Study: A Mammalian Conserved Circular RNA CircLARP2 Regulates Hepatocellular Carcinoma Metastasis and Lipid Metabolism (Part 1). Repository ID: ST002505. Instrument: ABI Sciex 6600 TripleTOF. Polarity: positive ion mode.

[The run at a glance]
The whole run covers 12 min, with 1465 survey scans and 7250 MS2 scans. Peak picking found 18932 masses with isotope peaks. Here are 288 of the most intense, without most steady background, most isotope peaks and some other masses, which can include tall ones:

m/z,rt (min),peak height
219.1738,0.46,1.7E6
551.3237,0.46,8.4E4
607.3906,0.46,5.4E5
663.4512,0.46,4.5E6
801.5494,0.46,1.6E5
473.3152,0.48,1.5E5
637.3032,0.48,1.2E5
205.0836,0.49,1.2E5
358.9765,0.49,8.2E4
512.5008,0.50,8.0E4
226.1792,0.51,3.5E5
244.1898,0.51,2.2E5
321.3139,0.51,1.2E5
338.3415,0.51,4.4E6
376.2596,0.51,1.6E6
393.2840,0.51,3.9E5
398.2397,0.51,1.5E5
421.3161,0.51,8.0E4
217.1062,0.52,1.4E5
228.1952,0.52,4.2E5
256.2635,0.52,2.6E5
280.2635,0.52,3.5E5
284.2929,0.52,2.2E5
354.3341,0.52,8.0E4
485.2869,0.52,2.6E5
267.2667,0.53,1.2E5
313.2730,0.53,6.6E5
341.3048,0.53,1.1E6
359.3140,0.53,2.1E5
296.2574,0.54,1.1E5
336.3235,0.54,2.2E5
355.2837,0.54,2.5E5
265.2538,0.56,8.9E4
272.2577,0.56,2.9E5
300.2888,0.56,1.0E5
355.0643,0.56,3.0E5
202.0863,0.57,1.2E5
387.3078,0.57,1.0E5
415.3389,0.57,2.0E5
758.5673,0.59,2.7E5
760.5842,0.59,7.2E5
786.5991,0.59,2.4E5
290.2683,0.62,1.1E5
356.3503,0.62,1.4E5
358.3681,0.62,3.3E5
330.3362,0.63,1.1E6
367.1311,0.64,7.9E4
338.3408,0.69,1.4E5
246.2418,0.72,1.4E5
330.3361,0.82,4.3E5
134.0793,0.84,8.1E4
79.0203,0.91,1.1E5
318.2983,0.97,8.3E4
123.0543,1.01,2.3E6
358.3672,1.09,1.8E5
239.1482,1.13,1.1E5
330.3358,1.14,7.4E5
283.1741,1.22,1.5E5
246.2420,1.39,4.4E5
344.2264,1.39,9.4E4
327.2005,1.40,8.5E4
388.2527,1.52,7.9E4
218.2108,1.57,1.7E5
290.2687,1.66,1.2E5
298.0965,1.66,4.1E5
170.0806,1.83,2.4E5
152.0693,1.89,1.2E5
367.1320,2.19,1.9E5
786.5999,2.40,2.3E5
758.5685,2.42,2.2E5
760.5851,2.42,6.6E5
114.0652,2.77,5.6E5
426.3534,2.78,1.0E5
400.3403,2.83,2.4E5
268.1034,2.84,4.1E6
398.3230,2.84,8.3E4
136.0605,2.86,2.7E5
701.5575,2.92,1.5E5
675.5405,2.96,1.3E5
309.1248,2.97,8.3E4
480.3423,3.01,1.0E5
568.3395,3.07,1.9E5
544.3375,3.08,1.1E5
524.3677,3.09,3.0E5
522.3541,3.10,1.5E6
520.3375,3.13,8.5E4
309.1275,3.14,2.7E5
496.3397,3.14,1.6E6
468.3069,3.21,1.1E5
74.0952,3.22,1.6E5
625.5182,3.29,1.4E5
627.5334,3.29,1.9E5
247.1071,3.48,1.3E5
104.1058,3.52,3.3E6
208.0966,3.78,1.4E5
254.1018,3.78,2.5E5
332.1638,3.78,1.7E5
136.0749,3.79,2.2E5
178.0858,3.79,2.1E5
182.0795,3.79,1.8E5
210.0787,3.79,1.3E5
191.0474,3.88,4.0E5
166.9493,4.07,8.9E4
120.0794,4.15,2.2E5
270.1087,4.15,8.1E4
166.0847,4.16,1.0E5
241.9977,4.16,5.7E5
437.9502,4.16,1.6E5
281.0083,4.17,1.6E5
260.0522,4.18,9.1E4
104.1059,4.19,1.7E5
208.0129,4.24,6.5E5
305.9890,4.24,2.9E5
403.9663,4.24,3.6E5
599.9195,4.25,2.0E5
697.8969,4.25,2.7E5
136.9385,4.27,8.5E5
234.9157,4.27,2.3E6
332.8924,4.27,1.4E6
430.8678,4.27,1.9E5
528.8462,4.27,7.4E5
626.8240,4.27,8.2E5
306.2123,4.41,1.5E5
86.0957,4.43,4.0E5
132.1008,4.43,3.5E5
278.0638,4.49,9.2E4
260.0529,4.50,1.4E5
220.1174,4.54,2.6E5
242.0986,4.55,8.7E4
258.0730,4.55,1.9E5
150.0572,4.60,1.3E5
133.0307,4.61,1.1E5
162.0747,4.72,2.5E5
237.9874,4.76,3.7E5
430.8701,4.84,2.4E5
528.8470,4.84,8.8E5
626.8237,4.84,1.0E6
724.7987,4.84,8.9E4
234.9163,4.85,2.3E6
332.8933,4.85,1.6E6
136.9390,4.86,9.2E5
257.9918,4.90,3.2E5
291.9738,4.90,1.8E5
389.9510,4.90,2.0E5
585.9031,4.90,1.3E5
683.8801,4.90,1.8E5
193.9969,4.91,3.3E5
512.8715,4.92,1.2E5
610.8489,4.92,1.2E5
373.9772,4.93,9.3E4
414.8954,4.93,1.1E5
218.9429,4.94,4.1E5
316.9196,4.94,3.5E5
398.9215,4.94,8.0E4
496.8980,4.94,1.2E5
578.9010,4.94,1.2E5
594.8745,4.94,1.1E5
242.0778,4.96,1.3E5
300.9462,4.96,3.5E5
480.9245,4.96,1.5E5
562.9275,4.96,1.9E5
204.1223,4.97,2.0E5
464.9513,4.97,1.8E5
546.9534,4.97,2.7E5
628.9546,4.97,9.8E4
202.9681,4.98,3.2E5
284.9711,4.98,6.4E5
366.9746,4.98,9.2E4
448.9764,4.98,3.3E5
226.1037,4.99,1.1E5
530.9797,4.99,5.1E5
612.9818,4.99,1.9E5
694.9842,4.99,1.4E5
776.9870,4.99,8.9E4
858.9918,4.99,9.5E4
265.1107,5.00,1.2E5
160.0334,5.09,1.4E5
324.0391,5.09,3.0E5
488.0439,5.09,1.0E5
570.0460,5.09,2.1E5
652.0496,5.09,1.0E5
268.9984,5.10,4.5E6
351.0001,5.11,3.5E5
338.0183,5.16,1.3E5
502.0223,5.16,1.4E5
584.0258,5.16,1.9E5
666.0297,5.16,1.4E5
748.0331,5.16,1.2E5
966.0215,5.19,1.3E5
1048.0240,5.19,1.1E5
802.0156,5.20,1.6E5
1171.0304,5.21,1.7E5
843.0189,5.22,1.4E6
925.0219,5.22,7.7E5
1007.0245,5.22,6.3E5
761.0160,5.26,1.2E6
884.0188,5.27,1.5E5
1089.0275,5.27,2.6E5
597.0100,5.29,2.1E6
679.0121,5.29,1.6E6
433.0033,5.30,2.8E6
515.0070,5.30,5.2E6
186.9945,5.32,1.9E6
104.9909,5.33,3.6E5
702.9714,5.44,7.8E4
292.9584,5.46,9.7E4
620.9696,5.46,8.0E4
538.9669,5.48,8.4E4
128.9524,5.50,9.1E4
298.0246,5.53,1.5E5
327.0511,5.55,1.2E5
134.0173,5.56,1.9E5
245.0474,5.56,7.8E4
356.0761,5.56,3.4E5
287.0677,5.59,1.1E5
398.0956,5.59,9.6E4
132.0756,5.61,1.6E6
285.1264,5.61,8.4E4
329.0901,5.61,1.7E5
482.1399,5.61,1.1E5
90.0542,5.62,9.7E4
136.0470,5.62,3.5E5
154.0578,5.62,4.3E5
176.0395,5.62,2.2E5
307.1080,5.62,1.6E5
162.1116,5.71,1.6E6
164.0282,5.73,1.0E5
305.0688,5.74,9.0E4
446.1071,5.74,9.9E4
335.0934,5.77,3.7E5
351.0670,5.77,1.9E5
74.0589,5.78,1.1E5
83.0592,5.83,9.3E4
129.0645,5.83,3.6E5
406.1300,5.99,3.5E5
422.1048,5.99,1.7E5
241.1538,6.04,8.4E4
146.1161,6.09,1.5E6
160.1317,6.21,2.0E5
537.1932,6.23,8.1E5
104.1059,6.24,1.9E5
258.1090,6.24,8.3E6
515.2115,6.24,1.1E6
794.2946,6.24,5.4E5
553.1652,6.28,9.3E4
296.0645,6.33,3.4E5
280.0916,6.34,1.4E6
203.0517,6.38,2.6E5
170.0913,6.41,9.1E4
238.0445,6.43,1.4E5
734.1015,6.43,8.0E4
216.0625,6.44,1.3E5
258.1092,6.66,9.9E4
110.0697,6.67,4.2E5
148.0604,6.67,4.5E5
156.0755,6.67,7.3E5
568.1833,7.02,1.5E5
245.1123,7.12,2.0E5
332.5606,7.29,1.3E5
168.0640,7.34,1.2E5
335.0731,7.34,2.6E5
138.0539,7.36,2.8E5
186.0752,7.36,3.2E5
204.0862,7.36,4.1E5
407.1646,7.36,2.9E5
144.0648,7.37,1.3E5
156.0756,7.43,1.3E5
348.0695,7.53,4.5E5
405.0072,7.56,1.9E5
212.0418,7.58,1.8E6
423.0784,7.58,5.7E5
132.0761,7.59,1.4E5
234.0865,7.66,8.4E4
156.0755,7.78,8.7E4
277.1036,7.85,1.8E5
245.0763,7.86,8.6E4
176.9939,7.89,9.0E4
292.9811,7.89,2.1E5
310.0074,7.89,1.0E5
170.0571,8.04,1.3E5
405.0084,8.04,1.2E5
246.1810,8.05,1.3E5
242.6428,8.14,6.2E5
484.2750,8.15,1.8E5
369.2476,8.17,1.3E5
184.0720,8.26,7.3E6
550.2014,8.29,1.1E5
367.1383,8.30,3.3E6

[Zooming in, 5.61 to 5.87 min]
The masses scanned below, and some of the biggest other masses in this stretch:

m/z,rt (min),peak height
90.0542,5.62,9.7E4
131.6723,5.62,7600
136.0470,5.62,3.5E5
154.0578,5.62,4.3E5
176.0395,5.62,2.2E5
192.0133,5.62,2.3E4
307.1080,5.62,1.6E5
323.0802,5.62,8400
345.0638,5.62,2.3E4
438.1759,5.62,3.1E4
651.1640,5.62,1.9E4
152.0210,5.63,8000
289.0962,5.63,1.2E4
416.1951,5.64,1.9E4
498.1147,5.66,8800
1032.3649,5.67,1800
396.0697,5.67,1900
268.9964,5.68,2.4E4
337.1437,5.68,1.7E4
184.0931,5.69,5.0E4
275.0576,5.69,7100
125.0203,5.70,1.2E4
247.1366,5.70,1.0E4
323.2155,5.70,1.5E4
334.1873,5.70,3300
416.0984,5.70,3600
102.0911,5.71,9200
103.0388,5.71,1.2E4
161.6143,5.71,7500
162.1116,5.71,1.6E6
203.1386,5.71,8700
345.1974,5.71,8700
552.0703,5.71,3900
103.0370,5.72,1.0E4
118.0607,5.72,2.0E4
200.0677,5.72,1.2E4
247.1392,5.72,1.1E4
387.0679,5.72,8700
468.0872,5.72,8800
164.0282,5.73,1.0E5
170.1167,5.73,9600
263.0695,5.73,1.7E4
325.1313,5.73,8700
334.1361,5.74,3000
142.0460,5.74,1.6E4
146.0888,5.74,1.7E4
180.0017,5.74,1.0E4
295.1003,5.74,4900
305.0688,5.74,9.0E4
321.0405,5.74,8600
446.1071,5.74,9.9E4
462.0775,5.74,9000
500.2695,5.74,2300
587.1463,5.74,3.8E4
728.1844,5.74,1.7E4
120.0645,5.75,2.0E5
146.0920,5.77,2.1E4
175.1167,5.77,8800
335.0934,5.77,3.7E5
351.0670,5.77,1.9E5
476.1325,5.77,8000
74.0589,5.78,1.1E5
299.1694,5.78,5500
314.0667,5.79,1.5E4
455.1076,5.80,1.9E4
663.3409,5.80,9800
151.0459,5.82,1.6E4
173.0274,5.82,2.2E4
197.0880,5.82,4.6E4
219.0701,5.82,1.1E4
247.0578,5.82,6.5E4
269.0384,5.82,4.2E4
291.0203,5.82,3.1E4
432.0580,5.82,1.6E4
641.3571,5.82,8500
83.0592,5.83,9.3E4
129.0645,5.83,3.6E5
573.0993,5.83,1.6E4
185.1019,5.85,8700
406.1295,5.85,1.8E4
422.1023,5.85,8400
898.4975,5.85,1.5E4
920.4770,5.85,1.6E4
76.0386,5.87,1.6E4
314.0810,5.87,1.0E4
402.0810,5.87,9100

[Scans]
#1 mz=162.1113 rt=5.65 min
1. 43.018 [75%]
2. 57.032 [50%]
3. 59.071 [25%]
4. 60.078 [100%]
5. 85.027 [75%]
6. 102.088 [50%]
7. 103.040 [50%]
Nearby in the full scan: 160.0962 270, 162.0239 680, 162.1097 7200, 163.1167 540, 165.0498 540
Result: Composition C7H16NO3+; not identified further. Estimated probability 1.00.
Fragment ions:
103.040 C4H7O3+ (C3H9N lost)
85.027 C4H5O2+
57.032 C3H5O+
43.018 C2H3O+

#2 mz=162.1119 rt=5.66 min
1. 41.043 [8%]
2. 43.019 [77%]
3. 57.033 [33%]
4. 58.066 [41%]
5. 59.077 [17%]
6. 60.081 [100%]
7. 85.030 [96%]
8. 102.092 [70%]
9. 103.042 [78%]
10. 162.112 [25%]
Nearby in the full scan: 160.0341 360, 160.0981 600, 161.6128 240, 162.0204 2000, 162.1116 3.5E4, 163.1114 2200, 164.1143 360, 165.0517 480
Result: Composition C7H16NO3+; not identified further. Estimated probability 1.00.
Fragment ions:
162.112 C7H16NO3+ (precursor)
102.092 C5H12NO+ (C2H4O2 lost)
60.081 C3H10N+
58.066 C3H8N+
57.033 C3H5O+
43.019 C2H3O+

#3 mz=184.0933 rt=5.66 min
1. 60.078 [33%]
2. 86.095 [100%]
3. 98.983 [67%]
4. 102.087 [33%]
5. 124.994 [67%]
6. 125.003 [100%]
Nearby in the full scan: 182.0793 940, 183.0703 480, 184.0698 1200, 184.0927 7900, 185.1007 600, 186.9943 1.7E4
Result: Comes out with scan 1, and the two masses fit one molecule, C7H15NO3, as [M+H]+ there and [M+Na]+ here. That would make the ion C7H15NNaO3+.

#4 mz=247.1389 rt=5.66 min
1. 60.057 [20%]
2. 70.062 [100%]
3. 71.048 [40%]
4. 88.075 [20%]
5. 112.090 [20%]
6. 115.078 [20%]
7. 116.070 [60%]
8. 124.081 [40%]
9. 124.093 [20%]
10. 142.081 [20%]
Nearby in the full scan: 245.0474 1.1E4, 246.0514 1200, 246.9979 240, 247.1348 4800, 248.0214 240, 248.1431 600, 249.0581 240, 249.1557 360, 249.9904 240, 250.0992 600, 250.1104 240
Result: Tentative composition C9H19N4O4+. This scan alone may not settle the call.

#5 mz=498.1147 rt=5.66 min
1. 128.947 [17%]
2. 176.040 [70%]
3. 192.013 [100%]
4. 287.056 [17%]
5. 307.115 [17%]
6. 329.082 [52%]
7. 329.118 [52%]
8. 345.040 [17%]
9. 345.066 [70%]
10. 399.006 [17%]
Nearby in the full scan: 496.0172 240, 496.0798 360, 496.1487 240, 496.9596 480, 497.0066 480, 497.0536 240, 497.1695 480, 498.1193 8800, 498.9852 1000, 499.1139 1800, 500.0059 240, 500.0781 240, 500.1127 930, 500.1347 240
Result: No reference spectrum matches. Tentative formulas, best first: C24H24N3O5S2+, score 0.11.

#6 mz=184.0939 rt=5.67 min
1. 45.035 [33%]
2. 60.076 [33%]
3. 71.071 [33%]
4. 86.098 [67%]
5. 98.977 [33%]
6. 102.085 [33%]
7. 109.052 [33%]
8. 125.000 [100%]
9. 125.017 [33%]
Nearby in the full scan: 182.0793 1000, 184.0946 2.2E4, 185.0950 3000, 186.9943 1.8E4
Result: Elutes with scan 1, and the two masses fit one molecule, C7H15NO3, as [M+H]+ there and [M+Na]+ here. The ion is then C7H15NNaO3+.

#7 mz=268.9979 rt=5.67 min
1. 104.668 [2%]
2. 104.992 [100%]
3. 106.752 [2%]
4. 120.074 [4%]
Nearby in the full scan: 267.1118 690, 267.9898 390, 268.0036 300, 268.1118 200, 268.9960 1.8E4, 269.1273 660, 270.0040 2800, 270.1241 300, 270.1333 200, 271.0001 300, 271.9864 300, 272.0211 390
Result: Reads as salt cluster ion (C6H9O6Na4+). This scan alone may not settle the call. Estimated probability 0.95.

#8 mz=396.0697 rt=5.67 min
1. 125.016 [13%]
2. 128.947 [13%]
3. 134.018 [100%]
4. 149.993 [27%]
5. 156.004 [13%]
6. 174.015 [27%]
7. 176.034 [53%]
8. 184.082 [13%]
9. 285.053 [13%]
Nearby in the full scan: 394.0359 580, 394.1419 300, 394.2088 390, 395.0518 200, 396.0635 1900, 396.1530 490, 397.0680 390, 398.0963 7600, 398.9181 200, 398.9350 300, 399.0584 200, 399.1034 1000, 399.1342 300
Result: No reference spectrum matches. Tentative formulas, best first: C12H18N3O10S+, score 0.11.

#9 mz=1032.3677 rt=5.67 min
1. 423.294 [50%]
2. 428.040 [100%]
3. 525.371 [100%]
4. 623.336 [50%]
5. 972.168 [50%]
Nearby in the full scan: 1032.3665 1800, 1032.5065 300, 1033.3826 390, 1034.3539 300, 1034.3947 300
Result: Likely formula C39H68N7O17P3S ([M+H]+, ion C39H69N7O17P3S+).

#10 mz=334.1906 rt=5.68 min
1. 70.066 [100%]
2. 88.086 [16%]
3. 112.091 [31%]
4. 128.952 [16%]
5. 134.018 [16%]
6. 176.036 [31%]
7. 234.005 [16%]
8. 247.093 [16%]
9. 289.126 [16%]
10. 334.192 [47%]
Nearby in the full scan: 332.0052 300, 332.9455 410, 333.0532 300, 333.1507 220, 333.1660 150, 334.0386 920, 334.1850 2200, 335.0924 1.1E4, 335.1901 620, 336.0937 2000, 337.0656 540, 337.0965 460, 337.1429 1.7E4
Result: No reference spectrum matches. Formula: undetermined. By mass alone: 88.086 C3H10N3+, 70.066 C4H8N+. Commonly read as 70.066 (proline immonium), though other structures fit.

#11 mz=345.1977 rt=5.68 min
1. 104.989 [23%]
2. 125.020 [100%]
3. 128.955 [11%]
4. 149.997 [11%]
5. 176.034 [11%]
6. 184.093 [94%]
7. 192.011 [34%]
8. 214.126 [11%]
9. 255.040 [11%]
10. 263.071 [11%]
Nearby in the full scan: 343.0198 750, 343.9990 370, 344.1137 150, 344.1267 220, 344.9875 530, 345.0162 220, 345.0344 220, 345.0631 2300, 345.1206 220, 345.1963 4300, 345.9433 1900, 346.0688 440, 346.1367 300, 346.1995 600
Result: Composition C14H30N2NaO6+; not identified further. This ion alone may not settle the call. Estimated probability 0.98.
Fragment ions:
184.093 C7H15NNaO3+

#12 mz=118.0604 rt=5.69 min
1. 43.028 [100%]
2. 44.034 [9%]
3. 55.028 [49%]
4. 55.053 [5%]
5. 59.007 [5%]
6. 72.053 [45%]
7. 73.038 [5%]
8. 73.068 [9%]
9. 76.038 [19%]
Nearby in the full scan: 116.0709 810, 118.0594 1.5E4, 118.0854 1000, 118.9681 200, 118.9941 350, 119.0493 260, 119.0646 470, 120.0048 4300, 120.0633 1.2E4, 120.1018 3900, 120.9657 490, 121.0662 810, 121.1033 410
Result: Likely formula C3H7N3O2 ([M+H]+, ion C3H8N3O2+). Estimated probability 0.97.
Fragment ions:
76.038 C2H6NO2+ (CH2N2 lost)
73.038 C2H5N2O+ (CH3NO lost)
55.028 C2H3N2+ (CH5NO2 lost)

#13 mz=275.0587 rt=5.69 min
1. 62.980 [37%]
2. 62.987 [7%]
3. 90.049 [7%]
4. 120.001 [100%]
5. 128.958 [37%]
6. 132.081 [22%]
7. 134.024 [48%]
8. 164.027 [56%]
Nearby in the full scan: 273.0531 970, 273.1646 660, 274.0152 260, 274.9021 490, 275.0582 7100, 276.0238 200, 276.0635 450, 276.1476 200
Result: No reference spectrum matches. Tentative formulas, best first: C12H11N4O2S+, score 0.31. By mass alone: 132.081 C9H10N+.

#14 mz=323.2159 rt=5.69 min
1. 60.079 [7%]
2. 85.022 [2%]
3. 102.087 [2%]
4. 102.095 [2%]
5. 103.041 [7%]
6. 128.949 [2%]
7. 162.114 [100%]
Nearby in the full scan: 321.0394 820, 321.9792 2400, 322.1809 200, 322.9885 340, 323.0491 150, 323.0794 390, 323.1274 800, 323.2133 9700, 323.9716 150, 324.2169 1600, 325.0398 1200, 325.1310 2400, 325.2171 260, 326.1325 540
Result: Comes out with scan 1, and the two masses fit one molecule, C7H15NO3, as [M+H]+ there and [2M+H]+ here. The ion is then C14H31N2O6+.
Fragment ions:
60.079 C3H10N+

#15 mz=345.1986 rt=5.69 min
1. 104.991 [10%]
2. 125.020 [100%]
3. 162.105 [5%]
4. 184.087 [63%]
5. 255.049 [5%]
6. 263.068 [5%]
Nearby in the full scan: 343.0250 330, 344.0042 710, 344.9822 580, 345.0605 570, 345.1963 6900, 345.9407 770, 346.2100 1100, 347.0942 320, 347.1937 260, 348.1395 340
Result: Composition C14H30N2NaO6+; not identified further. This ion alone may not settle the call. Estimated probability 0.98.

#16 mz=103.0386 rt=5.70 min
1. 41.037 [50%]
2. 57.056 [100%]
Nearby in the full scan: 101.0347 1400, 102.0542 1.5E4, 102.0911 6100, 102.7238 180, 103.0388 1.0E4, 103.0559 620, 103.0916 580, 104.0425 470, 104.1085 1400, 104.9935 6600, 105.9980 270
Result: Appears at about the same time as scan 1, whose fragments include this mass, so it may be a piece formed before the scan. Without that clue: Tentative composition C4H7O3+. This scan alone may not settle the call. Much of the strong signal is not assigned to this ion.

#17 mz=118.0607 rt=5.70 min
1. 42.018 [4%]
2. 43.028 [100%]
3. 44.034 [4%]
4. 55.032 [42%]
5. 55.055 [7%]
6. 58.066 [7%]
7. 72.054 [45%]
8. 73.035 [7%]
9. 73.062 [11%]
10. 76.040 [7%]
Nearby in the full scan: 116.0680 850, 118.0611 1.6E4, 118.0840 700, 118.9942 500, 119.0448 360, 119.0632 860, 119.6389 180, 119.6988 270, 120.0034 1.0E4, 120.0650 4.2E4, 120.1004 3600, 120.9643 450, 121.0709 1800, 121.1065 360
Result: Likely formula C3H7N3O2 ([M+H]+, ion C3H8N3O2+). Estimated probability 0.97.
Fragment ions:
76.040 C2H6NO2+ (CH2N2 lost)

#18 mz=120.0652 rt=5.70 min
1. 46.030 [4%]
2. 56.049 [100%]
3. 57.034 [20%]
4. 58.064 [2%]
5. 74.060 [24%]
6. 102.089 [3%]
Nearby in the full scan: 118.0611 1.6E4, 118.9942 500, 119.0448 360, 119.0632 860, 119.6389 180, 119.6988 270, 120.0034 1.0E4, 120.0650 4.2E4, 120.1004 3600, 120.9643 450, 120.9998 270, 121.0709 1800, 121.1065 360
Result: Likely formula C4H9NO3 ([M+H]+, ion C4H10NO3+). Estimated probability 1.00. Likely class: Carboxylic acids and derivatives.
Fragment ions:
74.060 C3H8NO+ (CH2O2 lost)
57.034 C3H5O+ (CH5NO2 lost)
56.049 C3H6N+ (CH2O2 + H2O lost)
Possible structures for C4H9NO3 [M+H]+ (probability):
49% threonine, CC(O)C(N)C(=O)O
4% N-(1,1-dihydroxypropan-2-yl)formamide, CC(NC=O)C(O)O
3% N-(1,2-dihydroxypropyl)formamide, CC(O)C(O)NC=O
44% none of these

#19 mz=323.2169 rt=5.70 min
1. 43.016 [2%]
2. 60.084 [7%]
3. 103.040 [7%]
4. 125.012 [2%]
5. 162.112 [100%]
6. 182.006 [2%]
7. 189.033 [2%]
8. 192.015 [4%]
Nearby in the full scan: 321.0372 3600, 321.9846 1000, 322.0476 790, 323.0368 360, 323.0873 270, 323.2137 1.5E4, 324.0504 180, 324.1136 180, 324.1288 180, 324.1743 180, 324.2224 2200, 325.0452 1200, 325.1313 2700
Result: Comes out with scan 1, and together they fit one molecule, C7H15NO3, as [M+H]+ there and [2M+H]+ here. That would make the ion C14H31N2O6+.
Fragment ions:
162.112 C7H16NO3+
103.040 C4H7O3+

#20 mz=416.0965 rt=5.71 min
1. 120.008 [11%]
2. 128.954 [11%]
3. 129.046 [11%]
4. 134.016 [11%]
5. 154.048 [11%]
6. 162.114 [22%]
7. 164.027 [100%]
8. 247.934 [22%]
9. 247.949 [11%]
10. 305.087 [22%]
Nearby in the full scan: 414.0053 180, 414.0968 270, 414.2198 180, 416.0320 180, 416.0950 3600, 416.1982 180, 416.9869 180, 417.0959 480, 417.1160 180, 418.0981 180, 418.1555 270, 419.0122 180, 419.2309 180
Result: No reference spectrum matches. Tentative formulas, best first: C12H24N3O9P2+, score 0.11.

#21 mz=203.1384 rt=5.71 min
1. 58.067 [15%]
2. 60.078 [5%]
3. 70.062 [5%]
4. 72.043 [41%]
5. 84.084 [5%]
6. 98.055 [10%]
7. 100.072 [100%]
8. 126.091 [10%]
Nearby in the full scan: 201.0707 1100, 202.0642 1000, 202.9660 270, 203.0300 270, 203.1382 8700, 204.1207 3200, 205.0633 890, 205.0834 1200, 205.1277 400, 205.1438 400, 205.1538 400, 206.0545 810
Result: Composition C9H19N2O3+; not identified further. This ion alone may not settle the call. Much of the strong signal is not assigned to this ion.

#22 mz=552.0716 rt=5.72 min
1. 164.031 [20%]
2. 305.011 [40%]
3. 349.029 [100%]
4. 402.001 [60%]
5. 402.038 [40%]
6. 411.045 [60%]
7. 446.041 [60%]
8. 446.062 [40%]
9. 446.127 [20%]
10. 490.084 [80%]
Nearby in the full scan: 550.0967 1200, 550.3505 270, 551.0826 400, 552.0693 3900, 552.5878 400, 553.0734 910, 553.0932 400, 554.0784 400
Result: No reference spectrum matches. Tentative formulas, best first: C31H19FNO4S2+, score 0.14.

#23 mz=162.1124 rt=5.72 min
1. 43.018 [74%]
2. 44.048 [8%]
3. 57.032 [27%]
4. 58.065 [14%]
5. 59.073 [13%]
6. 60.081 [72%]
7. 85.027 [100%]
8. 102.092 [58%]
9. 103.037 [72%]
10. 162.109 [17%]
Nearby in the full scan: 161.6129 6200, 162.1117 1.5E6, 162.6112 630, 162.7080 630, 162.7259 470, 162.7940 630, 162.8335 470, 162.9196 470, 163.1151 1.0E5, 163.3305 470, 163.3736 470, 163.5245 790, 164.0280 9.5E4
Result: Composition C7H16NO3+; not identified further. Estimated probability 1.00.
Fragment ions:
103.037 C4H7O3+ (C3H9N lost)
102.092 C5H12NO+ (C2H4O2 lost)
85.027 C4H5O2+
60.081 C3H10N+
58.065 C3H8N+
57.032 C3H5O+
44.048 C2H6N+
43.018 C2H3O+

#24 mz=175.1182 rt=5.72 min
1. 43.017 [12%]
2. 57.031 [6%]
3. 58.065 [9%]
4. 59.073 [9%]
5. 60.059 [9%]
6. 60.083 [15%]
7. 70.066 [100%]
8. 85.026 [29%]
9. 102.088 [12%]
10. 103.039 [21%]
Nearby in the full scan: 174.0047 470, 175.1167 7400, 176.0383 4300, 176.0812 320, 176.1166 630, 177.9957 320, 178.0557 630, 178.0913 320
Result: Tentatively Arginine, NC(N)=NCCCC(N)C(=O)O (C6H14N4O2, [M+H]+). Estimated probability 0.67. Likely class: Carboxylic acids and derivatives.
Fragment ions:
70.066 C4H8N+
58.065 C3H8N+
43.017 C2H3O+
Possible structures for C6H14N4O2 [M+H]+ (probability):
67% Arginine, NC(N)=NCCCC(N)C(=O)O
33% none of these

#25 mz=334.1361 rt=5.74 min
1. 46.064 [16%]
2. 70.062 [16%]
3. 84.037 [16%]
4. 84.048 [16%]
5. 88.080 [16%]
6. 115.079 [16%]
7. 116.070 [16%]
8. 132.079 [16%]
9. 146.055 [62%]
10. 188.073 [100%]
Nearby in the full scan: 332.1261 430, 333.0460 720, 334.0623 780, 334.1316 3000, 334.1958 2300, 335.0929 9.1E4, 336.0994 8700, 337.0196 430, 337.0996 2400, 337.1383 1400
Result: Tentative composition C16H20N3O5+. Much of the strong signal is not assigned to this ion.

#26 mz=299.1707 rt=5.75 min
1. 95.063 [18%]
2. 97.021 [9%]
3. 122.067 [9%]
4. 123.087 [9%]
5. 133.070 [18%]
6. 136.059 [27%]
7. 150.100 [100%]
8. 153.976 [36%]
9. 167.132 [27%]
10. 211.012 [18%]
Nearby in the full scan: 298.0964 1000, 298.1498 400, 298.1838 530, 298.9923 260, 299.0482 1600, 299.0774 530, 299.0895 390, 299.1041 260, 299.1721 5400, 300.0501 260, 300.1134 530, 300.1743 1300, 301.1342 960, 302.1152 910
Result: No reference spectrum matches. Tentative formulas, best first: C11H28N2O5P+, score 0.11.

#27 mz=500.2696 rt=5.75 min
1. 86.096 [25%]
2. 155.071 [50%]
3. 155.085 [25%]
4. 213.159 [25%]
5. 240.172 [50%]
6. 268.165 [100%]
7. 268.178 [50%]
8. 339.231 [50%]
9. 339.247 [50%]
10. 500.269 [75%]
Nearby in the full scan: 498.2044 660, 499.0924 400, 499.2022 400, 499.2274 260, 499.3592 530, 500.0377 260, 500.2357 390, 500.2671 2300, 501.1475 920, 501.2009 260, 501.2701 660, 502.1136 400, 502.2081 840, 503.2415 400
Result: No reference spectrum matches. Formula: undetermined. By mass alone: 155.085 C12H11+, 86.096 C5H12N+. Commonly read as 86.096 (leucine or isoleucine immonium), though other structures fit.

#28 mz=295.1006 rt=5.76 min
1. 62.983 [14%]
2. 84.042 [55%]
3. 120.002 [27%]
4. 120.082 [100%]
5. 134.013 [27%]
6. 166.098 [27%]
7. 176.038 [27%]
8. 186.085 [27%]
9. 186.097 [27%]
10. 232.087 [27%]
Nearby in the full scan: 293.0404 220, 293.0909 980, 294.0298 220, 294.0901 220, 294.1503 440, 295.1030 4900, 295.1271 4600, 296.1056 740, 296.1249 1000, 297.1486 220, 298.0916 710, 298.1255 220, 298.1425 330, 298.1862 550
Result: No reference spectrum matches. Formula: undetermined.

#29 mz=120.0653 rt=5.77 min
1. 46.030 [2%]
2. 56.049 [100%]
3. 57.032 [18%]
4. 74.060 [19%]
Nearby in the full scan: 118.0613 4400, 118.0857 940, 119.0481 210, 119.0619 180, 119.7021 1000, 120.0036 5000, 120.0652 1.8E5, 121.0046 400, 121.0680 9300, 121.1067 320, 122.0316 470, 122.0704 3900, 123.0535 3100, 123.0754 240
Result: Likely formula C4H9NO3 ([M+H]+, ion C4H10NO3+). Estimated probability 1.00.
Fragment ions:
74.060 C3H8NO+ (CH2O2 lost)
57.032 C3H5O+ (CH5NO2 lost)
56.049 C3H6N+ (CH2O2 + H2O lost)
Possible structures for C4H9NO3 [M+H]+ (probability):
49% threonine, CC(O)C(N)C(=O)O
4% N-(1,1-dihydroxypropan-2-yl)formamide, CC(NC=O)C(O)O
3% N-(1,2-dihydroxypropyl)formamide, CC(O)C(O)NC=O
44% none of these

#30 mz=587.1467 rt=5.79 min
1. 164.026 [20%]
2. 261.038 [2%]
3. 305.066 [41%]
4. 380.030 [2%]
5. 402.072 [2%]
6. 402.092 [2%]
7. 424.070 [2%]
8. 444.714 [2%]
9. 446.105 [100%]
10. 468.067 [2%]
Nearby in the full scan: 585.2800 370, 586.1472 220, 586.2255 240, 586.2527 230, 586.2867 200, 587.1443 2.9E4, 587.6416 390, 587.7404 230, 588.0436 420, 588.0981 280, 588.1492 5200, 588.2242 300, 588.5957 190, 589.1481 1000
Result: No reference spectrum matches. Tentative formulas, best first: C20H32N2O16P+, score 0.18.

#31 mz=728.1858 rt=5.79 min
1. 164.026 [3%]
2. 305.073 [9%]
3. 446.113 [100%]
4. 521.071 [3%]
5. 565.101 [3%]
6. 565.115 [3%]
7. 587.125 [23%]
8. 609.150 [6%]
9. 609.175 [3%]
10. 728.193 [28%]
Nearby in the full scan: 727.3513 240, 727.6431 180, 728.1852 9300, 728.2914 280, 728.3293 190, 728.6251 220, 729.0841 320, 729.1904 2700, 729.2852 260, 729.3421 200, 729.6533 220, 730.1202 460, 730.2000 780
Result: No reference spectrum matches. Tentative formulas, best first: C27H38NO22+, score 0.14.

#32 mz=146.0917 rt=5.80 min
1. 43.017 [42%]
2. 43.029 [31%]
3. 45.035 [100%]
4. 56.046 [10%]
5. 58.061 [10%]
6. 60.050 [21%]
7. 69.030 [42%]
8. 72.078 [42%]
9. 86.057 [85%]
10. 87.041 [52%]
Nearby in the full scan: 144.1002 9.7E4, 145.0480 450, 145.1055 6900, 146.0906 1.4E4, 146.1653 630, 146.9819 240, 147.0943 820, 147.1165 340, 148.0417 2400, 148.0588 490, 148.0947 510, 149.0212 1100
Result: Composition C5H12N3O2+; not identified further. This scan alone may not settle the call. Much of the strong signal is not assigned to this ion.

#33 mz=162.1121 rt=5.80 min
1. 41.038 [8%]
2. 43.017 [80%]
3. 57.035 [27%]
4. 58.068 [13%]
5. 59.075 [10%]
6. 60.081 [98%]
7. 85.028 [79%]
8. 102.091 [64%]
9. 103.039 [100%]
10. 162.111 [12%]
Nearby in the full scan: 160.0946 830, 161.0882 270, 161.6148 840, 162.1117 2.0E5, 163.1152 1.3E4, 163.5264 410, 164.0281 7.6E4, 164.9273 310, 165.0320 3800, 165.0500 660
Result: Composition C7H16NO3+; not identified further. Estimated probability 1.00.
Fragment ions:
162.111 C7H16NO3+ (precursor)
103.039 C4H7O3+ (C3H9N lost)
102.091 C5H12NO+ (C2H4O2 lost)
85.028 C4H5O2+
60.081 C3H10N+
57.035 C3H5O+
43.017 C2H3O+
41.038 C3H5+

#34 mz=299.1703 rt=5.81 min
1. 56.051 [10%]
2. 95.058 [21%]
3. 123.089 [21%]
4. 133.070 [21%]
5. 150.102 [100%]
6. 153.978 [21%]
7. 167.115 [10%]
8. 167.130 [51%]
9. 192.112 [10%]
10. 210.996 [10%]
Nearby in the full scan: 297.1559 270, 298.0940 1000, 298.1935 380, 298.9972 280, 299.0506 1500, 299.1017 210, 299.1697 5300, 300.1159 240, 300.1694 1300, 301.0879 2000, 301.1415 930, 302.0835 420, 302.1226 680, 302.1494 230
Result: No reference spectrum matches. Formula: undetermined. Neutral losses: C5H8O4 to 167.130. By mass alone: 56.051 C3H6N+.

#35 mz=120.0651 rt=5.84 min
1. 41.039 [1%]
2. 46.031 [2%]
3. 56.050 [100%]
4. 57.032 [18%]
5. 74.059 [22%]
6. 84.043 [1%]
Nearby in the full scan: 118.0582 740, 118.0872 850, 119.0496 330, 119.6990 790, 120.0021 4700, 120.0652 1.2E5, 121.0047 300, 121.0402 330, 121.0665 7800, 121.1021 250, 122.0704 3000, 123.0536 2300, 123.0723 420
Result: Likely formula C4H9NO3 ([M+H]+, ion C4H10NO3+). Estimated probability 1.00.
Fragment ions:
74.059 C3H8NO+ (CH2O2 lost)
57.032 C3H5O+ (CH5NO2 lost)
56.050 C3H6N+ (CH2O2 + H2O lost)
Possible structures for C4H9NO3 [M+H]+ (probability):
49% threonine, CC(O)C(N)C(=O)O
4% N-(1,1-dihydroxypropan-2-yl)formamide, CC(NC=O)C(O)O
3% N-(1,2-dihydroxypropyl)formamide, CC(O)C(O)NC=O
44% none of these

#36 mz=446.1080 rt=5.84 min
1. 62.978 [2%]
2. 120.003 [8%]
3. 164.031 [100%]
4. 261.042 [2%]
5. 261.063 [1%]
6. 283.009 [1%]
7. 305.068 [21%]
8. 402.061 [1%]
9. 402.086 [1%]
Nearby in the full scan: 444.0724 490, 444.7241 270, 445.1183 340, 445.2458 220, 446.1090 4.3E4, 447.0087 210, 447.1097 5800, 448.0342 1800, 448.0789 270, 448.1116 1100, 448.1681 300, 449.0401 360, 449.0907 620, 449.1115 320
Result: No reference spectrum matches. Tentative formulas, best first: C18H24NO10S+, score 0.25.

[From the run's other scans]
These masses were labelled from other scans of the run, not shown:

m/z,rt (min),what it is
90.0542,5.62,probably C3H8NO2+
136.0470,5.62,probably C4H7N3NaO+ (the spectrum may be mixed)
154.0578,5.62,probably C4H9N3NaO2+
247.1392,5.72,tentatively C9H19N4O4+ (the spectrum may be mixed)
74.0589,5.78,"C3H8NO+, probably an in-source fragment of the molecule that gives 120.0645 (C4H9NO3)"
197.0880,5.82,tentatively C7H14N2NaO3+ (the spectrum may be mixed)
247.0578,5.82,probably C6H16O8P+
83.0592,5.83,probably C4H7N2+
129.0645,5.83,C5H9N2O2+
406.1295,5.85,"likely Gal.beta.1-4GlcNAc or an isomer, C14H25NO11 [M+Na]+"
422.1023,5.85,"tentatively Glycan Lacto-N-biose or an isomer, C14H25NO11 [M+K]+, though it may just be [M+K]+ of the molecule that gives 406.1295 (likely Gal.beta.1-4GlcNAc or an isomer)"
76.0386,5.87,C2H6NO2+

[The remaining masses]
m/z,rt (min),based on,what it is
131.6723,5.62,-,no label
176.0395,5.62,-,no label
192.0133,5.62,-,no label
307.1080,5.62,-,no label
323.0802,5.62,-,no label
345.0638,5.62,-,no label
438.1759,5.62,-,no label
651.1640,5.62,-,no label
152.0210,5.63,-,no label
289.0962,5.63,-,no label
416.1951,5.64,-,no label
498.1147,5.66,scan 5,no label
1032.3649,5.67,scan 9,probably C39H68N7O17P3S [M+H]+
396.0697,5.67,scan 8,no label
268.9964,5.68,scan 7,probably a salt cluster ion
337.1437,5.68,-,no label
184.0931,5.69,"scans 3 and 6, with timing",probably [M+Na]+ of the molecule that gives 162.1116 (C7H15NO3)
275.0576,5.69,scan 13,no label
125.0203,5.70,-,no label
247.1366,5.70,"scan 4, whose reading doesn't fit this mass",no label
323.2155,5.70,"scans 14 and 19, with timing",probably [2M+H]+ of the molecule that gives 162.1116 (C7H15NO3)
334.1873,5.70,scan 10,no label
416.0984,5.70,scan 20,no label
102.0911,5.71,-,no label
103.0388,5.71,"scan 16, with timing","C4H7O3+, probably an in-source fragment of the molecule that gives 162.1116 (C7H15NO3)"
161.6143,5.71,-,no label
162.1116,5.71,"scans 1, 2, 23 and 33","C7H16NO3+, which with 184.0931, 200.0677, 323.2155 and 103.0388 fits [M+H]+ of C7H15NO3"
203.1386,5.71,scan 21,probably C9H19N2O3+ (the spectrum may be mixed)
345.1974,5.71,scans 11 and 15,probably C14H30N2NaO6+
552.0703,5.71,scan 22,no label
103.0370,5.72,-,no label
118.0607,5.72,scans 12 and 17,probably C3H7N3O2 [M+H]+
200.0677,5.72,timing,probably [M+K]+ of the molecule that gives 162.1116 (C7H15NO3)
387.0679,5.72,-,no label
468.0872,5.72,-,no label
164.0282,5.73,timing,probably [M+2Na-H]+ of the molecule that gives 120.0645 (C4H9NO3)
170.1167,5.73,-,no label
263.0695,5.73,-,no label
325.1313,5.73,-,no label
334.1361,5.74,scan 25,tentatively C16H20N3O5+ (the spectrum may be mixed)
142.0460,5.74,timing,probably [M+Na]+ of the molecule that gives 120.0645 (C4H9NO3)
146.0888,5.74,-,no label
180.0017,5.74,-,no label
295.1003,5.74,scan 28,no label
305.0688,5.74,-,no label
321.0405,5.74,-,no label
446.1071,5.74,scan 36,no label
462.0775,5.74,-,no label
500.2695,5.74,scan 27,no label
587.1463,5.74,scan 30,no label
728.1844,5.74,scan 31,no label
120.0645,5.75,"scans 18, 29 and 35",probably C4H9NO3 [M+H]+
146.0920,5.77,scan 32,probably C5H12N3O2+ (the spectrum may be mixed)
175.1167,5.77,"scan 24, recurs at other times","tentatively Arginine, C6H14N4O2 [M+H]+ (perhaps background, or a peak's tail)"
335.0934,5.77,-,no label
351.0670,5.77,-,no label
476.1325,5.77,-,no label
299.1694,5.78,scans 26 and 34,no label
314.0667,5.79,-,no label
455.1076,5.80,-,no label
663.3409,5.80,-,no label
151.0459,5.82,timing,probably [M+Na]+ of the molecule that gives 129.0645 (C5H8N2O2)
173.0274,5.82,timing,probably [M+2Na-H]+ of the molecule that gives 129.0645 (C5H8N2O2)
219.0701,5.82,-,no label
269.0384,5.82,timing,probably [M+Na]+ of the molecule that gives 247.0578 (C6H15O8P)
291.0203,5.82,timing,probably [M+2Na-H]+ of the molecule that gives 247.0578 (C6H15O8P)
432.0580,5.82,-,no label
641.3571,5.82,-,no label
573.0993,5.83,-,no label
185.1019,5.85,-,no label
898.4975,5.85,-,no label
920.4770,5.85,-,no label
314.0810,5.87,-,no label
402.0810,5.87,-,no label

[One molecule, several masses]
- At 5.71 min, 5 masses probably come from one molecule, C7H15NO3: 162.1116 [M+H]+, 184.0931 [M+Na]+, 200.0677 [M+K]+, 323.2155 [2M+H]+ and 103.0388 fragment.
- At 5.75 min, 4 masses probably come from one molecule, C4H9NO3: 120.0645 [M+H]+, 142.0460 [M+Na]+, 164.0282 [M+2Na-H]+ and 74.0589 fragment.
- At 5.82 min, 3 masses probably come from one molecule, C6H15O8P: 247.0578 [M+H]+, 269.0384 [M+Na]+ and 291.0203 [M+2Na-H]+.
- At 5.83 min, 3 masses probably come from one molecule, C5H8N2O2: 129.0645 [M+H]+, 151.0459 [M+Na]+ and 173.0274 [M+2Na-H]+.